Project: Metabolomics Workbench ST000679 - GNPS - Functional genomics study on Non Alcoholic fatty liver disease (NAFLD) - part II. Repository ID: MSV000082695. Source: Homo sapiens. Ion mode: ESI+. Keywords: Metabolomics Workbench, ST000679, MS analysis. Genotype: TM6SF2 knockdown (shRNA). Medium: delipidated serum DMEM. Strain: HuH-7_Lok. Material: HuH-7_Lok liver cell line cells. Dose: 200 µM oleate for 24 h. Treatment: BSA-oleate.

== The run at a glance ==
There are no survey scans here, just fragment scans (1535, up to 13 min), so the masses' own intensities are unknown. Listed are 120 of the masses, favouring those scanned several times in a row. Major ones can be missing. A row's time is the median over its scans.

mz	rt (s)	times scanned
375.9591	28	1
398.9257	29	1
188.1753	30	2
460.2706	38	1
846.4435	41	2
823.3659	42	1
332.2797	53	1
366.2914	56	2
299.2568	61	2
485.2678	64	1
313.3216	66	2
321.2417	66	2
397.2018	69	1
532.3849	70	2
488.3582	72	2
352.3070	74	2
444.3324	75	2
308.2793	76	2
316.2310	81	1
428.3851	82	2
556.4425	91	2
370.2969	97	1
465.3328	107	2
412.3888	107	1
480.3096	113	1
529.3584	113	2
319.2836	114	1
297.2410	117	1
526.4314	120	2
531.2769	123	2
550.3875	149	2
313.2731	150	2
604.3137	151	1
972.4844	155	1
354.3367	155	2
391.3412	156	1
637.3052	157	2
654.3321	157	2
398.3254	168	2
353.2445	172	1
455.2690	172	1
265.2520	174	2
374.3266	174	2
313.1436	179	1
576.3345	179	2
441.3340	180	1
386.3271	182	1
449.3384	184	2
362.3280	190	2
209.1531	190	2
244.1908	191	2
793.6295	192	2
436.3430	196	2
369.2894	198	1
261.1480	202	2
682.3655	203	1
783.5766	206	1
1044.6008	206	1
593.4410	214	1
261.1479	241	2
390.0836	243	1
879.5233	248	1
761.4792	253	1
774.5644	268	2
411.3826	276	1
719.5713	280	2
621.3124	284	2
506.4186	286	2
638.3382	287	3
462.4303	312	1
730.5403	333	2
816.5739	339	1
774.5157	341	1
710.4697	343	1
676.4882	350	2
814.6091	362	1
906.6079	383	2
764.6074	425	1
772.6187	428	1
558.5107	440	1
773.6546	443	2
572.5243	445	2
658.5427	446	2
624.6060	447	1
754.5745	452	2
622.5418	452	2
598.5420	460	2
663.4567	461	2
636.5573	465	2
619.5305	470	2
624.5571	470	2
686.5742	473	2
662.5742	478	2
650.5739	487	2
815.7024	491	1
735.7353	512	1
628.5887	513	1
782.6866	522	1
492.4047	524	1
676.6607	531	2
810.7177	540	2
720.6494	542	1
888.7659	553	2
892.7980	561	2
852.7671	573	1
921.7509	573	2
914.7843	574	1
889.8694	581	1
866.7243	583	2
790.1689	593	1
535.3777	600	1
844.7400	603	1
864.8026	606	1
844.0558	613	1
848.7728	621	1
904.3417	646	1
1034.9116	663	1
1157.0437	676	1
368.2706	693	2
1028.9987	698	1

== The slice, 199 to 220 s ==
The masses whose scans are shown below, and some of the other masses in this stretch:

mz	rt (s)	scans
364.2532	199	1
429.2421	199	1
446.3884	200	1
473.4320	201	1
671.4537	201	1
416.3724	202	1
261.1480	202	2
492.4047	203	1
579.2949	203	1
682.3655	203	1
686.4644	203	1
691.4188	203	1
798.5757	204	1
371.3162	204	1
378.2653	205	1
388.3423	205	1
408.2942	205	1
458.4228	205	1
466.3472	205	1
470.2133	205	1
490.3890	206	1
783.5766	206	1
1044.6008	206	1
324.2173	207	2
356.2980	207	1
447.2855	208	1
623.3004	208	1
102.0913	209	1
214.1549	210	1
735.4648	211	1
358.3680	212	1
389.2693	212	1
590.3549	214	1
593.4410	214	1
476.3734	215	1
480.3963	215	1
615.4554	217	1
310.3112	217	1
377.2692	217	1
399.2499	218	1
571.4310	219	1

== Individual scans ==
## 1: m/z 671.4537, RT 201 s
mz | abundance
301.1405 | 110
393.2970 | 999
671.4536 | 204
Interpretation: Tentative composition C38H64NaO8+.
Peak formulas, by exact mass: 301.1405 C16H22NaO4+; 393.2970 C22H42NaO4+; 671.4536 C38H64NaO8+ precursor

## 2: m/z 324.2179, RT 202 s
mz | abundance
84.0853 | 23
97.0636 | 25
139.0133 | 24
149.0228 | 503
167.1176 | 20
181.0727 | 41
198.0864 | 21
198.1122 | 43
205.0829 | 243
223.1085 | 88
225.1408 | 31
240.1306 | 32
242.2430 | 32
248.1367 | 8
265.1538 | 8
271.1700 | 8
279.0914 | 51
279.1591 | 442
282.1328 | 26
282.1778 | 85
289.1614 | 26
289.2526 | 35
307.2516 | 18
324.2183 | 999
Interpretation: Tentative composition C18H30NO4+. This spectrum alone may not be enough to confirm it.
Peak formulas, by exact mass: 149.0228 C8H5O3+; 198.1122 C10H16NO3+; 279.1591 C16H23O4+; 324.2183 C18H30NO4+ precursor

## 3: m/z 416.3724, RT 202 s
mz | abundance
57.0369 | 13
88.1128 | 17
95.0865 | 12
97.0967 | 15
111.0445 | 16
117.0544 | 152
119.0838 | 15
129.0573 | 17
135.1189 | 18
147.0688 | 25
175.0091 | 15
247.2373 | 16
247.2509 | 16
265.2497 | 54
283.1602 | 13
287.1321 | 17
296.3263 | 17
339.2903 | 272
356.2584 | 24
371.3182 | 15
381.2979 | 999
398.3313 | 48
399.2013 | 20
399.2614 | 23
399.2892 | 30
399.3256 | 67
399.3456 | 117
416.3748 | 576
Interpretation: Precursor loses NH3 to 399.3456. Low-mass fragments fit 117.0544 C5H9O3+.

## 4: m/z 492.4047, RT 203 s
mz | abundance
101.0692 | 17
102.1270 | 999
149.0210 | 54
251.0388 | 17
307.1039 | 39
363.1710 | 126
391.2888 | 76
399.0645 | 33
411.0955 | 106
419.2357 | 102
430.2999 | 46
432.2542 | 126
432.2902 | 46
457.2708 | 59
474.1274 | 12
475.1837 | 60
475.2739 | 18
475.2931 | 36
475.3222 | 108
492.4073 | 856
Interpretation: Tentative composition C30H54NO4+. A better scan would help confirm this.

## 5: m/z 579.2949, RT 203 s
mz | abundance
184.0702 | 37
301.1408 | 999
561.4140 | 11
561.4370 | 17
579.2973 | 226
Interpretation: Tentative composition C32H44NaO8+.
Peak formulas, by exact mass: 301.1408 C16H22NaO4+; 579.2973 C32H44NaO8+ precursor

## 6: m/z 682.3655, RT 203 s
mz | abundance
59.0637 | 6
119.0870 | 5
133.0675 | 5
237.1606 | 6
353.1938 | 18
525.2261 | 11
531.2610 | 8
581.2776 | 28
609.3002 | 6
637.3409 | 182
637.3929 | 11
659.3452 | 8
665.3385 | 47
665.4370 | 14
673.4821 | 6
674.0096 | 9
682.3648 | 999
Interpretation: Precursor loses NH3 to 665.3385, CH3NO to 637.3409.

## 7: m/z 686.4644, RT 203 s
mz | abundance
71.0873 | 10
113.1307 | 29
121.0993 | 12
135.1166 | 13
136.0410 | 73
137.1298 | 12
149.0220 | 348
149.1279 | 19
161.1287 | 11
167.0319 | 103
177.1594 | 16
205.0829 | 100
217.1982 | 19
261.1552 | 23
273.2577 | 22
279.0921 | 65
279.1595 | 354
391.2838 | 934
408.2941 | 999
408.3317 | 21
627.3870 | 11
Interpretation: Tentative composition C40H64NO8+. This ion alone may not settle the call.
Peak formulas, by exact mass: 279.1595 C16H23O4+; 391.2838 C24H39O4+; 408.2941 C20H42NO7+

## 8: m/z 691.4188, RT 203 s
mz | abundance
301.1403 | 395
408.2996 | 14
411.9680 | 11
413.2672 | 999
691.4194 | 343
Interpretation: Tentative composition C40H60NaO8+. A better scan would help confirm this.
Peak formulas, by exact mass: 301.1403 C16H22NaO4+; 691.4194 C40H60NaO8+ precursor

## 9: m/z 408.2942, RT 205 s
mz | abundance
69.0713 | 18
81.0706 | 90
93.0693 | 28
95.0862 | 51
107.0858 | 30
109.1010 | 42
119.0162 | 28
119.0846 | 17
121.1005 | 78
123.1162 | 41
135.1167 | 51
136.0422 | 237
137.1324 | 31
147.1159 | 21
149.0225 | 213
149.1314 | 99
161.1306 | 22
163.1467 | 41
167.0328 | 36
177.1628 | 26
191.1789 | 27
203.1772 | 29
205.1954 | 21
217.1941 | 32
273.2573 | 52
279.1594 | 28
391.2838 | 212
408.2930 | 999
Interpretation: Likely formula C24H41NO2S ([M+H]+, ion C24H42NO2S+).
Ranked candidates for C24H41NO2S [M+H]+: COC(=O)C(CS)NCC=C(C)CCC=C(C)CCC=C(C)CCC=C(C)C (0.48); COC(=O)C(N)CSCC=C(C)CCC=C(C)CCC=C(C)CCC=C(C)C (0.05); COC(=O)C(N)CSC(C=C(C)CCC=C(C)C)CC=C(C)CCC=C(C)C (0.04); none of these (0.43)
Peak formulas, by exact mass: 81.0706 C6H9+; 93.0693 C7H9+; 95.0862 C7H11+; 107.0858 C8H11+; 109.1010 C8H13+; 119.0162 C4H7O2S+; 119.0846 C9H11+; 121.1005 C9H13+; 123.1162 C9H15+; 135.1167 C10H15+; 136.0422 C4H10NO2S+; 137.1324 C10H17+; 147.1159 C11H15+; 149.1314 C11H17+; 177.1628 C13H21+; 191.1789 C14H23+; 205.1954 C15H25+; 217.1941 C16H25+; 273.2573 C20H33+; 408.2930 C24H42NO2S+ precursor

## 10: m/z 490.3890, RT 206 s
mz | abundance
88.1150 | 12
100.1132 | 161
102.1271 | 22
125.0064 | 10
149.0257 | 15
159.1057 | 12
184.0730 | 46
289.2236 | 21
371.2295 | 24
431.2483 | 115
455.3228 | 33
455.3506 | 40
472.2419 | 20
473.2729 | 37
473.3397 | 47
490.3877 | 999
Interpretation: Tentative composition C30H52NO4+. A better scan would help confirm this.

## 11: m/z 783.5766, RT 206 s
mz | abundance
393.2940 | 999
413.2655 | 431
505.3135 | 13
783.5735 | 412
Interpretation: Tentative composition C46H80NaO8+. A better scan would help confirm this.

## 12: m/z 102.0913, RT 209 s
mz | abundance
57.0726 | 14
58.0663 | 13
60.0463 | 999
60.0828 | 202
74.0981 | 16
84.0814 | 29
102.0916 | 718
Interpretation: Tentative composition C5H12NO+.

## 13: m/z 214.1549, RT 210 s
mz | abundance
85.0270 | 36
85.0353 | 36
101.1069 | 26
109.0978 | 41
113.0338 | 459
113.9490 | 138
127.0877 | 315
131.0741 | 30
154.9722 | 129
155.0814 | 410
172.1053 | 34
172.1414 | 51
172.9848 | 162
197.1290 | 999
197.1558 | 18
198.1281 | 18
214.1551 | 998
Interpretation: Tentative composition C10H20N3O2+. This ion alone may not settle the call.
Peak formulas, by exact mass: 113.0338 C4H5N2O2+; 155.0814 C7H11N2O2+; 197.1290 C10H17N2O2+; 214.1551 C10H20N3O2+ precursor

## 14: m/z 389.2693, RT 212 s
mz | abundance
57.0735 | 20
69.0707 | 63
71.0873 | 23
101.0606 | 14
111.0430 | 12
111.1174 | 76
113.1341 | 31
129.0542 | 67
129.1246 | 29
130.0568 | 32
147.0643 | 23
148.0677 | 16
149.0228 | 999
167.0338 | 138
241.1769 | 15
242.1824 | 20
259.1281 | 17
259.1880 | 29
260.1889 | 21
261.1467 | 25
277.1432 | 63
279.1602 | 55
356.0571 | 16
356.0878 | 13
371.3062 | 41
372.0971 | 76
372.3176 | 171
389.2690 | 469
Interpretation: Tentatively 2-O-(2-cyclohexylethyl) 1-O-octyl benzene-1,2-dicarboxylate, CCCCCCCCOC(=O)c1ccccc1C(=O)OCCC1CCCCC1 or a related isomer (C24H36O4, [M+H]+). Likely class: Benzene and substituted derivatives.
Ranked candidates for C24H36O4 [M+H]+: 2-O-(2-cyclohexylethyl) 1-O-octyl benzene-1,2-dicarboxylate, CCCCCCCCOC(=O)c1ccccc1C(=O)OCCC1CCCCC1 (0.14); 2-[(E)-hexadec-7-enoxy]carbonylbenzoic acid, CCCCCCCCC=CCCCCCCOC(=O)c1ccccc1C(=O)O (0.11); none of these (0.75)
Peak formulas, by exact mass: 69.0707 C5H9+; 111.1174 C8H15+; 129.0542 C6H9O3+; 149.0228 C8H5O3+; 167.0338 C8H7O4+; 277.1432 C16H21O4+; 279.1602 C16H23O4+; 389.2690 C24H37O4+ precursor

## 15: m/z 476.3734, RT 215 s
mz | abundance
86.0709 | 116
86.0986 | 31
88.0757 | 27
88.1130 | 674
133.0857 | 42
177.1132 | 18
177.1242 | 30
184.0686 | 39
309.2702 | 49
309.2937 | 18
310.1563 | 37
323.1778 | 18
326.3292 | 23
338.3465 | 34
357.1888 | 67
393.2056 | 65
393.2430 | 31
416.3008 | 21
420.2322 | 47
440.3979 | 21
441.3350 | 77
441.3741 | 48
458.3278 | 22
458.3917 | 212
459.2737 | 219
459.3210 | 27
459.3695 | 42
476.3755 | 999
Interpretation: Precursor loses H2O + NH3 to 441.3350. Low-mass fragments fit 88.1130 C5H14N+, 86.0709 C3H8N3+.

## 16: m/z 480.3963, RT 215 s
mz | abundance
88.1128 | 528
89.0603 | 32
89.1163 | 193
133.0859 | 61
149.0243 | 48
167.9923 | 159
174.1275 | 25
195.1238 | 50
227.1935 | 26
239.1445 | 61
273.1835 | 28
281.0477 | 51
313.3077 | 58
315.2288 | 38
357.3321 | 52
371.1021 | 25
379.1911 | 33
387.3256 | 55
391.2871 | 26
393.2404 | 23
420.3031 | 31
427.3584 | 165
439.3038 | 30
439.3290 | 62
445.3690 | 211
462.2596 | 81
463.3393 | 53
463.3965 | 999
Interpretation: Low-mass fragments fit 133.0859 C6H13O3+, 88.1128 C5H14N+.

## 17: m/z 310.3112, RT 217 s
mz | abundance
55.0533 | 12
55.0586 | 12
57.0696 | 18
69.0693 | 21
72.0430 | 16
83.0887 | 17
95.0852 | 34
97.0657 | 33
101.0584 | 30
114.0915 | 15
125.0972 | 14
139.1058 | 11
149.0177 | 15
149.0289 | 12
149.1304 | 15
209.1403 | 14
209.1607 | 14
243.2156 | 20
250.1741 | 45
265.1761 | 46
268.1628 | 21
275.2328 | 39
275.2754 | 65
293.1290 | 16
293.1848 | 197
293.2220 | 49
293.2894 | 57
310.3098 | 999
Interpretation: Tentative composition C20H40NO+.

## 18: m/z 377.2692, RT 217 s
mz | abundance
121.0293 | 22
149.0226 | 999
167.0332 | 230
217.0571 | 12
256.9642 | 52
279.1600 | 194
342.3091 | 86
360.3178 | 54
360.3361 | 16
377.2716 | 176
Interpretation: Likely formula C23H36O4 ([M+H]+, ion C23H37O4+). Likely class: Benzene and substituted derivatives.
Ranked candidates for C23H36O4 [M+H]+: 2-O-heptan-2-yl 1-O-octyl benzene-1,2-dicarboxylate, CCCCCCCCOC(=O)c1ccccc1C(=O)OC(C)CCCCC (0.21); CCCCCCCCOC(=O)c1ccccc1C(=O)OC(C)CCC(C)C (0.10); CCCCCCCCOC(=O)c1ccccc1C(=O)OC(C(C)C)C(C)C (0.05); 2-pentadecoxycarbonylbenzoic acid, CCCCCCCCCCCCCCCOC(=O)c1ccccc1C(=O)O (0.05); none of these (0.59)
Peak formulas, by exact mass: 149.0226 C8H5O3+; 167.0332 C8H7O4+; 279.1600 C16H23O4+; 377.2716 C23H37O4+ precursor

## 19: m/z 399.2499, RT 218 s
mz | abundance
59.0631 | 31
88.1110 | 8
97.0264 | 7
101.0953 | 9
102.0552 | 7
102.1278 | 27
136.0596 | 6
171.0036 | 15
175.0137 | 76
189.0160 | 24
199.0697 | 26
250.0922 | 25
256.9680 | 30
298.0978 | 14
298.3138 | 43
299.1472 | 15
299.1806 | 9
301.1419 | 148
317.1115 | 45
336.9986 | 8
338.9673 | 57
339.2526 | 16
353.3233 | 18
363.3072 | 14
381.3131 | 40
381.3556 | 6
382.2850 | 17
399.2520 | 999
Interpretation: Appears at about the same time as scan 18, and together they fit one molecule, C23H36O4, as [M+H]+ there and [M+Na]+ here. So this ion is probably C23H36NaO4+.

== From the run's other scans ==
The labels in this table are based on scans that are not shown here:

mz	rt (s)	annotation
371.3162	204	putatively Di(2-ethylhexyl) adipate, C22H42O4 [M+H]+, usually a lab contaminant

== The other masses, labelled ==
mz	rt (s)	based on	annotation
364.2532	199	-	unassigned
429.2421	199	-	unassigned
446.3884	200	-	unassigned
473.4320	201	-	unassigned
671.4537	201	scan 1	tentatively C38H64NaO8+
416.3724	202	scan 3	unassigned
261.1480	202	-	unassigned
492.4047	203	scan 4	tentatively C30H54NO4+
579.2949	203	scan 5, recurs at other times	tentatively C32H44NaO8+ (perhaps background, or a peak's tail)
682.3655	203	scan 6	unassigned
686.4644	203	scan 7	tentatively C40H64NO8+
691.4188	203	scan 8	tentatively C40H60NaO8+
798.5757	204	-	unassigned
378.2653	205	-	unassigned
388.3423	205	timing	probably [M+NH4]+ of the molecule that gives 371.3162 (putatively Di(2-ethylhexyl) adipate), usually a lab contaminant
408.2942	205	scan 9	probably C24H41NO2S [M+H]+
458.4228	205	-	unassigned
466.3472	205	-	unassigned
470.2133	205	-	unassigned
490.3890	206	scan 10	tentatively C30H52NO4+
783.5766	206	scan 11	tentatively C46H80NaO8+
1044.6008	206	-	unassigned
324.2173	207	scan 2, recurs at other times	tentatively C18H30NO4+ (perhaps background, or a peak's tail)
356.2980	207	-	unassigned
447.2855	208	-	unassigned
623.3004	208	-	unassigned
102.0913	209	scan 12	tentatively C5H12NO+
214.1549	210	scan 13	tentatively C10H20N3O2+
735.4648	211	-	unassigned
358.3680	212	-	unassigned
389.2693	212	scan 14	tentatively 2-O-(2-cyclohexylethyl) 1-O-octyl benzene-1,2-dicarboxylate or an isomer, C24H36O4 [M+H]+, usually a lab contaminant
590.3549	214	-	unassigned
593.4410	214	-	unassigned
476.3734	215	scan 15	unassigned
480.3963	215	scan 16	unassigned
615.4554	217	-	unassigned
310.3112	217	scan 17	tentatively C20H40NO+
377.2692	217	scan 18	probably C23H36O4 [M+H]+
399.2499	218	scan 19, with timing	probably [M+Na]+ of the molecule that gives 377.2692 (C23H36O4)
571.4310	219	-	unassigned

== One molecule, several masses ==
- At 204 s, 2 masses probably come from one molecule, putatively Di(2-ethylhexyl) adipate (C22H42O4), usually a lab contaminant: 371.3162 [M+H]+ and 388.3423 [M+NH4]+.
- At 217 s, 2 masses probably come from one molecule, C23H36O4: 377.2692 [M+H]+ and 399.2499 [M+Na]+.